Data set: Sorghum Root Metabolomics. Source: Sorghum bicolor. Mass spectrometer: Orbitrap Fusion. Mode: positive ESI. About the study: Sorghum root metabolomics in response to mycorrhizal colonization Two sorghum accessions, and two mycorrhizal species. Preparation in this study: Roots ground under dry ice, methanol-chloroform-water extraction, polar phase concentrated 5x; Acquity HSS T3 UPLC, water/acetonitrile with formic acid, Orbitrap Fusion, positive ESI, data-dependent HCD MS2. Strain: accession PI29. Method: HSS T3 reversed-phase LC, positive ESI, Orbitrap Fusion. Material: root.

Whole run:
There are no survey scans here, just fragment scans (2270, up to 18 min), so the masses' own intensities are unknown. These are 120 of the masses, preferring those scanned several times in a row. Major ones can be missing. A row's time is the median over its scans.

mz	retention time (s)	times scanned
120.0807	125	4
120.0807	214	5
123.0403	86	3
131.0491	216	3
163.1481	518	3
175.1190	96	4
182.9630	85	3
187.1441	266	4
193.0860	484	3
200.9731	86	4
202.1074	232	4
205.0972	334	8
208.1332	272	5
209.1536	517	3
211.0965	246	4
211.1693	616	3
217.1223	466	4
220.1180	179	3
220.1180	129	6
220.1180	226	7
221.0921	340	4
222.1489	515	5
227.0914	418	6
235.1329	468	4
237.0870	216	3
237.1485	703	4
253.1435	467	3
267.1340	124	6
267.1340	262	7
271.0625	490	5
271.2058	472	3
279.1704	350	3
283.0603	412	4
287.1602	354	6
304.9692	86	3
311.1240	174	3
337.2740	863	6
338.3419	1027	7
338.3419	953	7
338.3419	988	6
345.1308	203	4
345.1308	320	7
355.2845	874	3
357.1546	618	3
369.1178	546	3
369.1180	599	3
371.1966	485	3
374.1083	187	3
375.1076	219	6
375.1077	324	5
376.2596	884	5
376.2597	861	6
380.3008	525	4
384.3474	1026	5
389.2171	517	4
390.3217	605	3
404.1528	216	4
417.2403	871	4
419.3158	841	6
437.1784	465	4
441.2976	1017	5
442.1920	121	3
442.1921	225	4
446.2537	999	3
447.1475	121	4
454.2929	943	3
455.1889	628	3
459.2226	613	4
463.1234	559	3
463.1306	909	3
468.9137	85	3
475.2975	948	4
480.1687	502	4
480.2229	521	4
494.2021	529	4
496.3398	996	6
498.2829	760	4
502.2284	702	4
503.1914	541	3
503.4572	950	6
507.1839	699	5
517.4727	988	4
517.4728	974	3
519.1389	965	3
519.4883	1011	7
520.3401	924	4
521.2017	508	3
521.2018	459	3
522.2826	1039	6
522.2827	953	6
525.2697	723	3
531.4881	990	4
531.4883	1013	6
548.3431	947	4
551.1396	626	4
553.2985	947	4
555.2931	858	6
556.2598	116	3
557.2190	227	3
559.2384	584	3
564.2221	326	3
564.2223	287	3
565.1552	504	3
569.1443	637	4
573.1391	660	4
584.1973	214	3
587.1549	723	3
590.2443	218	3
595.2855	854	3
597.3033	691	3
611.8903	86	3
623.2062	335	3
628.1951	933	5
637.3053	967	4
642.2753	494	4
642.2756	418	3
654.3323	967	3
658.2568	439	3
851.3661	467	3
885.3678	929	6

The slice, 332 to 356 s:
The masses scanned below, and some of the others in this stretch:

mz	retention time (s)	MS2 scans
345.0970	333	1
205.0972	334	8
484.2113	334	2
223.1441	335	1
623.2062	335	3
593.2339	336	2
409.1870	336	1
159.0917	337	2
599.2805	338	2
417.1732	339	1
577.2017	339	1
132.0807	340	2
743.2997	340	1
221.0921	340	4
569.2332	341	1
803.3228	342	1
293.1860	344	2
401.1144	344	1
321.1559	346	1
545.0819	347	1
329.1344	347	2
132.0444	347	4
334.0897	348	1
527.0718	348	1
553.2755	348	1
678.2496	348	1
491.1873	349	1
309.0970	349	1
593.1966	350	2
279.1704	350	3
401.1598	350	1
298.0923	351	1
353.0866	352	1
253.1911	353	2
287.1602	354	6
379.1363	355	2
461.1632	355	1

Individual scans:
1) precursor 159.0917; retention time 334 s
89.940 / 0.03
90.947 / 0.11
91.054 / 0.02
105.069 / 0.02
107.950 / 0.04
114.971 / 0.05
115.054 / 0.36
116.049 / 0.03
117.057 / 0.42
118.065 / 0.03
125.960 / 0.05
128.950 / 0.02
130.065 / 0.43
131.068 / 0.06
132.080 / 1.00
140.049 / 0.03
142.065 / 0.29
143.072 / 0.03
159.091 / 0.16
C10H11N2+; most likely C10H10N2 as [M+H]+. No structure assigned. (p = 0.93). Class: Indoles and derivatives.
Chance of each structure for C10H10N2 [M+H]+:
- 1,2,3,4-tetrahydropyrrolo[2,3-b]indole, c1ccc2c3c([nH]c2c1)NCC3 (0.39)
- 3-(aziridin-2-yl)-1H-indole, c1ccc2c(C3CN3)c[nH]c2c1 (0.10)
- 2-(1H-indol-3-yl)ethanimine, N=CCc1c[nH]c2ccccc12 (0.06)
- not listed (0.45)
Fragment ions:
- 159.091: C10H11N2+ precursor
- 142.065: C10H8N+ (loss of NH3)
- 132.080: C9H10N+ (loss of HCN)
- 130.065: C9H8N+ (loss of CH3N)
- 117.057: C8H7N+•
- 115.054: C9H7+ (loss of CH4N2)

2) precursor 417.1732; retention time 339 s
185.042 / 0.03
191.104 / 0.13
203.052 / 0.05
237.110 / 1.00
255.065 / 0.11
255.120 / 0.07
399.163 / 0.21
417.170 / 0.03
Losses from the precursor: C6H12O6 to 237.110. Candidate ion formulas, none certain: C17H30NaO10+ 0.78. Top candidate: [M+Na]+ of C17H30O10. Assuming C17H30NaO10+: fragment formulas: 255.120 C11H20NaO5+, 237.110 C11H18NaO4+, 203.052 C6H12NaO6+, 191.104 C10H16NaO2+.

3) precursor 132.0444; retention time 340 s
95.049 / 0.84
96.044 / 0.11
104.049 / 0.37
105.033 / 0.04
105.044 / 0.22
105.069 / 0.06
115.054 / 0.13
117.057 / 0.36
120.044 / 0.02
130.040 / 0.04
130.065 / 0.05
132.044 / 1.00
Ion formula probably C8H6NO+. May be an in-source fragment.

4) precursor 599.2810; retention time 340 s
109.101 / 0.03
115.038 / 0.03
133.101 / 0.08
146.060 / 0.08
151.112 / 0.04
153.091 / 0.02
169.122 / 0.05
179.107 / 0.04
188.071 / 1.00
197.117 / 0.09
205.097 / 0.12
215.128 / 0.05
Candidate ion formulas, none certain: C28H43N2O12+ 0.54. Top candidate: [M+NH4]+ of C28H39NO12. Assuming C28H43N2O12+: assigned ions: 215.128 C11H19O4+, 205.097 C11H13N2O2+, 197.117 C11H17O3+, 188.071 C11H10NO2+, 179.107 C11H15O2+, 169.122 C10H17O2+, 146.060 C9H8NO+, 133.101 C10H13+.

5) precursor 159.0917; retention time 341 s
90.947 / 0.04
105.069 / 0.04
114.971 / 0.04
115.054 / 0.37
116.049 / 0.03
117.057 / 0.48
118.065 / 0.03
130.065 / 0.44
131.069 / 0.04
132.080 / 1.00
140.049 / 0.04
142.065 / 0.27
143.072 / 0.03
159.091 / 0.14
C10H11N2+; most likely C10H10N2 as [M+H]+. No structure assigned. (p = 0.93).
Chance of each structure for C10H10N2 [M+H]+:
- 1,2,3,4-tetrahydropyrrolo[2,3-b]indole, c1ccc2c3c([nH]c2c1)NCC3 (0.39)
- 3-(aziridin-2-yl)-1H-indole, c1ccc2c(C3CN3)c[nH]c2c1 (0.10)
- 2-(1H-indol-3-yl)ethanimine, N=CCc1c[nH]c2ccccc12 (0.06)
- not listed (0.45)
Fragment ions:
- 159.091: C10H11N2+ precursor
- 142.065: C10H8N+ (loss of NH3)
- 132.080: C9H10N+ (loss of HCN)
- 130.065: C9H8N+ (loss of CH3N)
- 117.057: C8H7N+•
- 115.054: C9H7+ (loss of CH4N2)

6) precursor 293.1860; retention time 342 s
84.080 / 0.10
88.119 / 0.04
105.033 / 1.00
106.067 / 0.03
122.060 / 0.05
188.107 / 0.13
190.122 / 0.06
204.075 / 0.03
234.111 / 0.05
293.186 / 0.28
C16H25N2O3+; most likely C16H25N2O3 as [M]+. No structure assigned. (p = 0.87).
Chance of each structure for C16H25N2O3 [M]+:
- C[N+](C)(C)CCCCC(NC(=O)c1ccccc1)C(=O)O (in silico) (0.15)
- not listed (0.85)
Fragment ions:
- 293.186: C16H25N2O3+ precursor
- 234.111: C13H16NO3+ (loss of C3H9N)
- 190.122: C12H16NO+
- 188.107: C12H14NO+
- 122.060: C7H8NO+
- 105.033: C7H5O+
- 84.080: C5H10N+

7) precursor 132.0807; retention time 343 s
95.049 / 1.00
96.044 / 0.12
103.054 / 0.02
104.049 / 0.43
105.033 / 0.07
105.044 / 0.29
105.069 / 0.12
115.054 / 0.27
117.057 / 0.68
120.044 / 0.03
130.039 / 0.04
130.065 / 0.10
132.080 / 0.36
Composition C9H10N+; not identified further. May be an in-source fragment. (p = 1.00).
Fragment ions:
- 132.080: C9H10N+ precursor
- 117.057: C8H7N+•
- 115.054: C9H7+ (loss of NH3)
- 105.069: C8H9+ (loss of HCN)
- 104.049: C7H6N+ (loss of C2H4)

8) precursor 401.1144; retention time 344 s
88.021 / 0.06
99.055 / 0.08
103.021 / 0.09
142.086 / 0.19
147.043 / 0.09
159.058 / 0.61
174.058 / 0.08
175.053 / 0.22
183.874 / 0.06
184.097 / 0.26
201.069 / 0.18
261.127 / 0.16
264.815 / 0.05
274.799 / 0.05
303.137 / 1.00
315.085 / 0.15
Tentatively S-acetylphosphopantotheine, CC(=O)SCCNC(=O)CCNC(=O)C(O)C(C)(C)COP(=O)(O)O (C13H25N2O8PS, [M+H]+). (p = 0.68).
Chance of each structure for C13H25N2O8PS [M+H]+:
- S-acetylphosphopantotheine, CC(=O)SCCNC(=O)CCNC(=O)C(O)C(C)(C)COP(=O)(O)O (0.68)
- not listed (0.32)
Fragment ions:
- 303.137: C13H23N2O4S+ (loss of H3PO4)
- 261.127: C11H21N2O3S+
- 201.069: C8H13N2O2S+
- 184.097: C9H14NO3+
- 175.053: C6H11N2O2S+
- 174.058: C7H12NO2S+
- 159.058: C6H11N2OS+
- 147.043: C9H7O2+
- 142.086: C7H12NO2+
- 103.021: C4H7OS+
- 99.055: C4H7N2O+
- 88.021: C3H6NS+

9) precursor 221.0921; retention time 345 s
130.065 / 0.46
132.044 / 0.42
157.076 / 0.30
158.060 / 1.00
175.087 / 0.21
Tentatively Oxindolylalanine, NC(CC1C(=O)Nc2ccccc21)C(=O)O (C11H12N2O3, [M+H]+). (p = 0.57).
Chance of each structure for C11H12N2O3 [M+H]+:
- Oxindolylalanine, NC(CC1C(=O)Nc2ccccc21)C(=O)O (0.57)
- O=C(O)C1CC2c3ccccc3NOC2N1 (0.06)
- O=C(O)C1CC2(O)c3ccccc3NC2N1 (0.05)
- not listed (0.32)
Fragment ions:
- 175.087: C10H11N2O+ (loss of CH2O2)
- 158.060: C10H8NO+ (loss of CH5NO2)
- 157.076: C10H9N2+ (loss of CH2O2 + H2O)
- 132.044: C8H6NO+ (loss of C3H7NO2)
- 130.065: C9H8N+ (loss of C2H5NO3)

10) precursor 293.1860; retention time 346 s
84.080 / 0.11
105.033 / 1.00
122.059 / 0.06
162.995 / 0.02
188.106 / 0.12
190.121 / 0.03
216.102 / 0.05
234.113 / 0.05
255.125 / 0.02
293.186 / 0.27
C16H25N2O3+; most likely C16H25N2O3 as [M]+. No structure assigned. (p = 0.87).
Chance of each structure for C16H25N2O3 [M]+:
- C[N+](C)(C)CCCCC(NC(=O)c1ccccc1)C(=O)O (in silico) (0.15)
- not listed (0.85)
Fragment ions:
- 293.186: C16H25N2O3+ precursor
- 216.102: C13H14NO2+
- 188.106: C12H14NO+
- 122.059: C7H8NO+
- 105.033: C7H5O+
- 84.080: C5H10N+

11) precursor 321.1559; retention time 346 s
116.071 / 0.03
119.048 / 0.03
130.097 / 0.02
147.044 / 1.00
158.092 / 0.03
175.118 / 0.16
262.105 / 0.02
C15H21N4O4+; most likely C15H20N4O4 as [M+H]+. No structure assigned. (p = 1.00).
Chance of each structure for C15H20N4O4 [M+H]+:
- N=C(N)NCCCC(NC(=O)C=Cc1ccc(O)cc1)C(=O)O (in silico) (0.11)
- NC(N)=NCCCC(N)C(=O)OC(=O)C=Cc1ccc(O)cc1 (0.04)
- N=C(NCCCC(N)C(=O)O)NC(=O)C=Cc1ccc(O)cc1 (in silico) (0.04)
- not listed (0.81)
Fragment ions:
- 175.118: C6H15N4O2+
- 147.044: C9H7O2+

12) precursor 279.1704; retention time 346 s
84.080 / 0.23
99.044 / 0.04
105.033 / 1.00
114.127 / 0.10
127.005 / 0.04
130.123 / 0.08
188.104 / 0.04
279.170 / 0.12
Composition C15H23N2O3+; not identified further. (p = 0.99).
Chance of each structure for C15H22N2O3 [M+H]+:
- ethyl (2S)-6-amino-2-benzamidohexanoate, CCOC(=O)C(CCCCN)NC(=O)c1ccccc1 (0.07)
- CN(C)CCCCC(NC(=O)c1ccccc1)C(=O)O (in silico) (0.06)
- not listed (0.87)
Fragment ions:
- 279.170: C15H23N2O3+ precursor
- 130.123: C7H16NO+
- 114.127: C7H16N+
- 105.033: C7H5O+
- 84.080: C5H10N+

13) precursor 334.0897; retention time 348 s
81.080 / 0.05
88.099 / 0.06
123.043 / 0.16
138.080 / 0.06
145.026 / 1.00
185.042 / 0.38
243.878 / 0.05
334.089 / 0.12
[M+Na]+ of C14H17NO7; a weak lead is Dhurrin, N#CC(OC1OC(CO)C(O)C(O)C1O)c1ccc(O)cc1 or something close to it. (p = 0.66).
Fragment ions:
- 334.089: C14H17NNaO7+ precursor
- 185.042: C6H10NaO5+
- 145.026: C7H6NaO2+
- 123.043: C7H7O2+

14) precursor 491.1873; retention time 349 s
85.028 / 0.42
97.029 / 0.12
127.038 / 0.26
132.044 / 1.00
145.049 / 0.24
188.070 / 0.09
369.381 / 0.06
[M+NH4]+ of C20H27NO12; a weak lead is Proteacin, N#CC(OC1OC(CO)C(O)C(O)C1O)c1ccc(OC2OC(CO)C(O)C(O)C2O)cc1 or something close to it. (p = 0.52).
Chance of each structure for C20H27NO12 [M+NH4]+:
- Proteacin, N#CC(OC1OC(CO)C(O)C(O)C1O)c1ccc(OC2OC(CO)C(O)C(O)C2O)cc1 (0.13)
- Dhurrin 6'-glucoside, N#CC(OC1OC(COC2OC(CO)C(O)C(O)C2O)C(O)C(O)C1O)c1ccc(O)cc1 (0.03)
- not listed (0.84)
Fragment ions:
- 188.070: C11H10NO2+
- 145.049: C6H9O4+
- 132.044: C8H6NO+
- 127.038: C6H7O3+
- 97.029: C5H5O2+
- 85.028: C4H5O2+

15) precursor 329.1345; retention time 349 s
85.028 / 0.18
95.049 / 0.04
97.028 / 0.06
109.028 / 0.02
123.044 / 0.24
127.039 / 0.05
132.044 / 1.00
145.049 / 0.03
Appears at about the same time as scan 13, and together they fit one molecule, C14H17NO7, as [M+Na]+ there and [M+NH4]+ here. [M+NH4]+ of C14H17NO7; a weak lead is Dhurrin, N#CC(OC1OC(CO)C(O)C(O)C1O)c1ccc(O)cc1 or something close to it. (p = 0.69).
Fragment ions:
- 132.044: C8H6NO+
- 127.039: C6H7O3+
- 123.044: C7H7O2+
- 97.028: C5H5O2+
- 85.028: C4H5O2+

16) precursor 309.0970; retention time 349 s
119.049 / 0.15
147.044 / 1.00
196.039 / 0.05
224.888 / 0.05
C15H17O7+; most likely C15H16O7 as [M+H]+. No structure assigned. (p = 0.77).
Chance of each structure for C15H18O8 [M+H-H2O]+:
- O=C(C=Cc1ccccc1O)OC1OC(CO)C(O)C(O)C1O (0.10)
- Coumaroyl Hexoside, O=C(C=Cc1ccc(O)cc1)OC1OC(CO)C(O)C(O)C1O (0.04)
- not listed (0.86)
Fragment ions:
- 147.044: C9H7O2+
- 119.049: C8H7O+

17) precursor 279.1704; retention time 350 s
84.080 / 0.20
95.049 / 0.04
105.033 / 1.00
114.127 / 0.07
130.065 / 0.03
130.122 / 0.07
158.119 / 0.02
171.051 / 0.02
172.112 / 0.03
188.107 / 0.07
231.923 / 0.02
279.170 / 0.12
Composition C15H23N2O3+; not identified further. (p = 0.99).
Chance of each structure for C15H22N2O3 [M+H]+:
- ethyl (2S)-6-amino-2-benzamidohexanoate, CCOC(=O)C(CCCCN)NC(=O)c1ccccc1 (0.07)
- CN(C)CCCCC(NC(=O)c1ccccc1)C(=O)O (in silico) (0.06)
- not listed (0.87)
Fragment ions:
- 279.170: C15H23N2O3+ precursor
- 188.107: C12H14NO+ (loss of C3H9NO2)
- 130.122: C7H16NO+
- 114.127: C7H16N+
- 105.033: C7H5O+
- 95.049: C6H7O+
- 84.080: C5H10N+

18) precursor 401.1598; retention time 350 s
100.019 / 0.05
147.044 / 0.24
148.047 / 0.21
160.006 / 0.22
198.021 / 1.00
Ion formula probably C22H25O7+. This scan alone may not settle the call. Some main peaks are unassigned, so the spectrum may be mixed.

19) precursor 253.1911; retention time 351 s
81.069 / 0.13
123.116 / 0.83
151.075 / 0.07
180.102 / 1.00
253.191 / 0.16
C14H25N2O2+; most likely C14H24N2O2 as [M+H]+. No structure assigned. (p = 0.93).
Chance of each structure for C14H24N2O2 [M+H]+:
- CC1CC(=O)N(C2CC(C)(C)NC(C)(C)C2)C1=O (0.34)
- 1-(2,2,6,6-tetramethylpiperidin-4-yl)piperidine-2,6-dione, CC1(C)CC(N2C(=O)CCCC2=O)CC(C)(C)N1 (0.15)
- not listed (0.51)
Fragment ions:
- 253.191: C14H25N2O2+ precursor
- 180.102: C10H14NO2+ (loss of C4H11N)
- 151.075: C9H11O2+
- 123.116: C9H15+
- 81.069: C6H9+

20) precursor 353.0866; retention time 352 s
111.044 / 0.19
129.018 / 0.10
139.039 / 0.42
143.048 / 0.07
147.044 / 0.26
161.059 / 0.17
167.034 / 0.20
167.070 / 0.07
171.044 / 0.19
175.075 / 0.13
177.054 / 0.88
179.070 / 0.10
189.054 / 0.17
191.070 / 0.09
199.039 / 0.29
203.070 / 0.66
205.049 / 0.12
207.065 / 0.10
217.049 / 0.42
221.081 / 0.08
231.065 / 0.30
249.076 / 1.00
C16H17O9+; most likely C16H16O9 as [M+H]+. No structure assigned. (p = 0.87).
Fragment ions:
- 249.076: C13H13O5+
- 231.065: C13H11O4+
- 221.081: C12H13O4+
- 217.049: C12H9O4+
- 207.065: C11H11O4+
- 205.049: C11H9O4+
- 203.070: C12H11O3+
- 199.039: C12H7O3+
- 191.070: C11H11O3+
- 189.054: C11H9O3+
- 179.070: C10H11O3+
- 177.054: C10H9O3+
- 175.075: C11H11O2+
- 171.044: C11H7O2+
- 167.070: C9H11O3+
- 167.034: C8H7O4+
- 161.059: C10H9O2+
- 147.044: C9H7O2+
- 143.048: C10H7O+
- 139.039: C7H7O3+
- 129.018: C5H5O4+
- 111.044: C6H7O2+

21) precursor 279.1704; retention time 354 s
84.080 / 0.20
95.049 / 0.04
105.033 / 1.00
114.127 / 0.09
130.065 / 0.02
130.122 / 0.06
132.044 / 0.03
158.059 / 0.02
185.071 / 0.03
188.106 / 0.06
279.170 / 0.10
Composition C15H23N2O3+; not identified further. (p = 0.99).
Chance of each structure for C15H22N2O3 [M+H]+:
- ethyl (2S)-6-amino-2-benzamidohexanoate, CCOC(=O)C(CCCCN)NC(=O)c1ccccc1 (0.07)
- CN(C)CCCCC(NC(=O)c1ccccc1)C(=O)O (in silico) (0.06)
- not listed (0.87)
Fragment ions:
- 279.170: C15H23N2O3+ precursor
- 188.106: C12H14NO+ (loss of C3H9NO2)
- 130.122: C7H16NO+
- 114.127: C7H16N+
- 105.033: C7H5O+
- 84.080: C5H10N+

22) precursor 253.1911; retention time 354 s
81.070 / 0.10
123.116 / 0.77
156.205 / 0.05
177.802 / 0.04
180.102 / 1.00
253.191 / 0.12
C14H25N2O2+; most likely C14H24N2O2 as [M+H]+. No structure assigned. (p = 0.92).
Chance of each structure for C14H24N2O2 [M+H]+:
- CC1CC(=O)N(C2CC(C)(C)NC(C)(C)C2)C1=O (0.34)
- 1-(2,2,6,6-tetramethylpiperidin-4-yl)piperidine-2,6-dione, CC1(C)CC(N2C(=O)CCCC2=O)CC(C)(C)N1 (0.15)
- not listed (0.51)
Fragment ions:
- 253.191: C14H25N2O2+ precursor
- 180.102: C10H14NO2+ (loss of C4H11N)
- 123.116: C9H15+
- 81.070: C6H9+

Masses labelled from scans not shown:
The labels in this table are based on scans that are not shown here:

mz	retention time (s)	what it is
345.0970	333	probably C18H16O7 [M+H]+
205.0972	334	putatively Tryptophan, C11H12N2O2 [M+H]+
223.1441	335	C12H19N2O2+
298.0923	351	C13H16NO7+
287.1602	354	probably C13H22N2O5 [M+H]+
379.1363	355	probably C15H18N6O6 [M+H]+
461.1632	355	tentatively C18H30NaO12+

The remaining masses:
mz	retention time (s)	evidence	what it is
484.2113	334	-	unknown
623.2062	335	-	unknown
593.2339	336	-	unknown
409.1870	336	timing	probably [2M+H]+ of the molecule that gives 205.0972 (putatively Tryptophan)
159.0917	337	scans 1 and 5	probably C10H10N2 [M+H]+
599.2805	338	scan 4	unknown
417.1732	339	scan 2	unknown
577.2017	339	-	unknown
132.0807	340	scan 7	C9H10N+
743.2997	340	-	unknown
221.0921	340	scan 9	tentatively Oxindolylalanine, C11H12N2O3 [M+H]+
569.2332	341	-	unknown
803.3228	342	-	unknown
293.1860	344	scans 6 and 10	probably C16H25N2O3 [M]+
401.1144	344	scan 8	tentatively S-acetylphosphopantotheine, C13H25N2O8PS [M+H]+
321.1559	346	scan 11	probably C15H20N4O4 [M+H]+
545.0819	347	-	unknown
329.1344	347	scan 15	tentatively Dhurrin or an isomer, C14H17NO7 [M+NH4]+
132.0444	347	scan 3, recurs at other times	tentatively C8H6NO+ (perhaps background, or a peak's tail)
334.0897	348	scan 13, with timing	probably [M+Na]+ of the molecule that gives 329.1344 (tentatively Dhurrin or an isomer)
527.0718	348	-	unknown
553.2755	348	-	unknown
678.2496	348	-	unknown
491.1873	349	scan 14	tentatively Proteacin or an isomer, C20H27NO12 [M+NH4]+
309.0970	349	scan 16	probably C15H16O7 [M+H]+
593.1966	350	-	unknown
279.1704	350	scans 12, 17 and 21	C15H23N2O3+
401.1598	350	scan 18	tentatively C22H25O7+ (the spectrum may be mixed)
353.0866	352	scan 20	probably C16H16O9 [M+H]+
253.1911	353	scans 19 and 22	probably C14H24N2O2 [M+H]+

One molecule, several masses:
- At 334 s, 2 masses probably come from one molecule, putatively Tryptophan (C11H12N2O2): 205.0972 [M+H]+ and 409.1870 [2M+H]+.
- At 347 s, 2 masses probably come from one molecule, tentatively Dhurrin or an isomer (C14H17NO7): 329.1344 [M+NH4]+ and 334.0897 [M+Na]+.